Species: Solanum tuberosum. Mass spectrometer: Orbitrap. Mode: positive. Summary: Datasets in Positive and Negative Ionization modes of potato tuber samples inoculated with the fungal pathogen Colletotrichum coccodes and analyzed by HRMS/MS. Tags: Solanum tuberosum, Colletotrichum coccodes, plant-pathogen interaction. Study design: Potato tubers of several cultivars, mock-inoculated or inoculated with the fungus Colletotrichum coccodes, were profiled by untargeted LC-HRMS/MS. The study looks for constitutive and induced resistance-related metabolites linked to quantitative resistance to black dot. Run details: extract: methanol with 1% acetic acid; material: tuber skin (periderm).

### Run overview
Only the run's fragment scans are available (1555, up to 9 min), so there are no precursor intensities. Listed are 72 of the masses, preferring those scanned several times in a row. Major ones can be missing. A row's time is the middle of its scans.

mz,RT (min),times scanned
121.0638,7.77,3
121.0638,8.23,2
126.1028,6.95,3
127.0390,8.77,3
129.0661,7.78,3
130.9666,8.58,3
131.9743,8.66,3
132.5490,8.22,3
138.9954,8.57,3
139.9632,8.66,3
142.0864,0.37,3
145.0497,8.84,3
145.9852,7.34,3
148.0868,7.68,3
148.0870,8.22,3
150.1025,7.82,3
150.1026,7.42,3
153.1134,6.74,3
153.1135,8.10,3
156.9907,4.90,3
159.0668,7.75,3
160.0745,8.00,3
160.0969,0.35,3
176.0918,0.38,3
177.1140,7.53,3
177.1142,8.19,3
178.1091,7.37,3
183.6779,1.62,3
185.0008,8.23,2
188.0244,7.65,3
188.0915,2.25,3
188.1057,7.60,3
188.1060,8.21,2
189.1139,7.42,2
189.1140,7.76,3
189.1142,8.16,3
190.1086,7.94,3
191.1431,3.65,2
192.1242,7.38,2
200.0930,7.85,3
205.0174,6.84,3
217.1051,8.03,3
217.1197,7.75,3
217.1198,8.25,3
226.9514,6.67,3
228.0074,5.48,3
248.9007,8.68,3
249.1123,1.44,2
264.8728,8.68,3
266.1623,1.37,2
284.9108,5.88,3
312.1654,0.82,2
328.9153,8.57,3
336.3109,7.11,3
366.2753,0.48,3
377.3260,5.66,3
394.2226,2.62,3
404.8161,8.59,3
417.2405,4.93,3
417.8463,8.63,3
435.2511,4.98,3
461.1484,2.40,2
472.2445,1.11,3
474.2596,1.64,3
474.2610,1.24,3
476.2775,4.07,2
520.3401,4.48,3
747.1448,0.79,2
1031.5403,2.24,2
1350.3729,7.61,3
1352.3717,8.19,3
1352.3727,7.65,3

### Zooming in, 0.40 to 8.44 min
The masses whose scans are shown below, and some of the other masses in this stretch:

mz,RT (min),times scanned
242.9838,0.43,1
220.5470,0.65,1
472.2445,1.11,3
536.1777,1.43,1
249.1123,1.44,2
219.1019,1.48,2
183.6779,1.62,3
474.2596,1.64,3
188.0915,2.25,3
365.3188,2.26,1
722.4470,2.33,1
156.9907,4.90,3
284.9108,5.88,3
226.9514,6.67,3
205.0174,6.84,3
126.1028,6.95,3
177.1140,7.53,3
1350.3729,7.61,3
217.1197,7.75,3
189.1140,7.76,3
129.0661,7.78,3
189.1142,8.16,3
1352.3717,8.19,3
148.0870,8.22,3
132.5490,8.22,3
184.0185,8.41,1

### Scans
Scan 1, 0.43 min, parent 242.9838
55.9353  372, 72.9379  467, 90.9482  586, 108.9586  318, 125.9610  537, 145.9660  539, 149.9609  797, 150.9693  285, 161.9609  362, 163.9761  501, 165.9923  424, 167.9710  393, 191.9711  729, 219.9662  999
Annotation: Likely inorganic or metal-containing ion.

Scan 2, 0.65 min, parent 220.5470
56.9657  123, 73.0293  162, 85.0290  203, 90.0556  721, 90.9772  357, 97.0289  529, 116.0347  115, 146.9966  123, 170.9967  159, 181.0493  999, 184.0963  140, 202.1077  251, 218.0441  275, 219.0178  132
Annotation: No annotation.

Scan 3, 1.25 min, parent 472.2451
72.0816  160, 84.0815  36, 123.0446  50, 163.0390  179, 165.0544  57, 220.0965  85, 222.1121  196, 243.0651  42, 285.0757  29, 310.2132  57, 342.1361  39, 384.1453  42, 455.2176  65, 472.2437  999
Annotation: Likely formula C25H33N3O6 ([M+H]+, ion C25H34N3O6+).
Chance of each structure for C25H33N3O6 [M+H]+: O=C1CCc2cc(O)c(O)cc2C(c2ccc(O)c(O)c2)CC(=O)NCCCCNCCCN1 (0.27); O=C(C=Cc1ccc(O)c(O)c1)NCCCCNCCCNC(=O)CCc1ccc(O)c(O)c1 (0.25); NCCCNCCCCN(C(=O)C=Cc1ccc(O)c(O)c1)C(=O)CCc1ccc(O)c(O)c1 (0.05); none of these (0.43)
Annotated peaks: 72.0816 C4H10N+; 84.0815 C5H10N+; 123.0446 C7H7O2+; 163.0390 C9H7O3+; 165.0544 C9H9O3+; 220.0965 C12H14NO3+; 222.1121 C12H16NO3+; 243.0651 C14H11O4+; 285.0757 C16H13O5+; 310.2132 C16H28N3O3+; 342.1361 C22H18N2O2+•; 384.1453 C21H22NO6+; 455.2176 C25H31N2O6+; 472.2437 precursor

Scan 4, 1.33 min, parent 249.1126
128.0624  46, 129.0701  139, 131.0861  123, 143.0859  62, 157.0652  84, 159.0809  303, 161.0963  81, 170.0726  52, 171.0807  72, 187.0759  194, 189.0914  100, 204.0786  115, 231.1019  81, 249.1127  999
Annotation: Composition C14H17O4+; not identified further.
Annotated peaks: 128.0624 C10H8+•; 129.0701 C10H9+; 131.0861 C10H11+; 143.0859 C11H11+; 157.0652 C11H9O+; 159.0809 C11H11O+; 161.0963 C11H13O+; 170.0726 C12H10O+•; 171.0807 C12H11O+; 187.0759 C12H11O2+; 189.0914 C12H13O2+; 204.0786 C12H12O3+•; 231.1019 C14H15O3+; 249.1127 precursor

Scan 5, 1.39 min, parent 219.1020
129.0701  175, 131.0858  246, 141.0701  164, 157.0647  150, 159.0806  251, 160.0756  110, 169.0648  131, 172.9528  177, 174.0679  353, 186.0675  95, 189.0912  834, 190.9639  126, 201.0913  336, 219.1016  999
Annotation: Composition C13H15O3+; not identified further.
Annotated peaks: 129.0701 C10H9+; 131.0858 C10H11+; 141.0701 C11H9+; 157.0647 C11H9O+; 159.0806 C11H11O+; 169.0648 C12H9O+; 174.0679 C11H10O2+•; 186.0675 C12H10O2+•; 189.0912 C12H13O2+; 201.0913 C13H13O2+; 219.1016 precursor

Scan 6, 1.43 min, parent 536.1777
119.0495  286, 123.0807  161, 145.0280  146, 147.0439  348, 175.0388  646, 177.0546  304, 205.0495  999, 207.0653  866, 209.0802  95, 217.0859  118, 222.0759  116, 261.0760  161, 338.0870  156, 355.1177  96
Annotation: Best ion formula, uncertain: C25H30NO12+.
Annotated peaks: 119.0495 C8H7O+; 123.0807 C8H11O+; 145.0280 C9H5O2+; 147.0439 C9H7O2+; 175.0388 C10H7O3+; 177.0546 C10H9O3+; 205.0495 C11H9O4+; 207.0653 C11H11O4+; 217.0859 C13H13O3+; 222.0759 C11H12NO4+; 261.0760 C14H13O5+; 338.0870 C15H16NO8+; 355.1177 C20H19O6+

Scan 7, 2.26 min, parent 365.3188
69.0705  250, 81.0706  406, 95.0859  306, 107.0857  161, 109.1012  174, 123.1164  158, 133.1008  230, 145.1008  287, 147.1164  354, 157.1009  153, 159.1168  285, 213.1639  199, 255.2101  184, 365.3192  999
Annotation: Best ion formula, uncertain: C27H41+. This ion alone may not settle the call.
Annotated peaks: 69.0705 C5H9+; 81.0706 C6H9+; 95.0859 C7H11+; 107.0857 C8H11+; 109.1012 C8H13+; 123.1164 C9H15+; 133.1008 C10H13+; 145.1008 C11H13+; 147.1164 C11H15+; 157.1009 C12H13+; 159.1168 C12H15+; 213.1639 C16H21+; 365.3192 precursor

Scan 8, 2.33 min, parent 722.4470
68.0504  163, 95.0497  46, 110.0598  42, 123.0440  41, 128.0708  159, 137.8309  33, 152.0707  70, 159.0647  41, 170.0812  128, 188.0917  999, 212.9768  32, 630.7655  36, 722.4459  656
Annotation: Ranked ion formulas (unconfirmed): C39H64NO11+ 0.59. If C39H64NO11+: peaks explained: 188.0917 C8H14NO4+, 170.0812 C8H12NO3+, 159.0647 C7H11O4+, 152.0707 C8H10NO2+, 128.0708 C6H10NO2+, 123.0440 C7H7O2+, 110.0598 C6H8NO+, 95.0497 C6H7O+, 68.0504 C4H6N+.

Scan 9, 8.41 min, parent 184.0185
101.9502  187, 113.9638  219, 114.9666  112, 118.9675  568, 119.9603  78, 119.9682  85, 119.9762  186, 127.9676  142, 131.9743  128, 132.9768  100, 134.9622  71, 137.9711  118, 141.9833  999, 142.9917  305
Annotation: Likely inorganic or metal-containing ion.

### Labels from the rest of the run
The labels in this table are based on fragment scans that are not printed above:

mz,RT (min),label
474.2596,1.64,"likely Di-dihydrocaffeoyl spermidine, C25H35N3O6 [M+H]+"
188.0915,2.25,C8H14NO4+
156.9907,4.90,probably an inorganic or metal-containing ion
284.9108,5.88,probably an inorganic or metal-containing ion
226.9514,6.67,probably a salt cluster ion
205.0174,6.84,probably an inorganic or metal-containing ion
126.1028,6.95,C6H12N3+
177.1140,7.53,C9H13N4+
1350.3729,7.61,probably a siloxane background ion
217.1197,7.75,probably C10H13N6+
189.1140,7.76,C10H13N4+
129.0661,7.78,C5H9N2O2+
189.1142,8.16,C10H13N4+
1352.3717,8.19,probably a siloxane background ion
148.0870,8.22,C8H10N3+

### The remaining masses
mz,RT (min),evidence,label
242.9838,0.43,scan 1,probably an inorganic or metal-containing ion
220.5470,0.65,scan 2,not assigned
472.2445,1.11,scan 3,probably C25H33N3O6 [M+H]+
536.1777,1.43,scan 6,tentatively C25H30NO12+
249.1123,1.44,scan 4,C14H17O4+
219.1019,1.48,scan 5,C13H15O3+
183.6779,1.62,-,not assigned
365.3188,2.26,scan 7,tentatively C27H41+
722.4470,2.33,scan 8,not assigned
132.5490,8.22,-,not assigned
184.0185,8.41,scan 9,probably an inorganic or metal-containing ion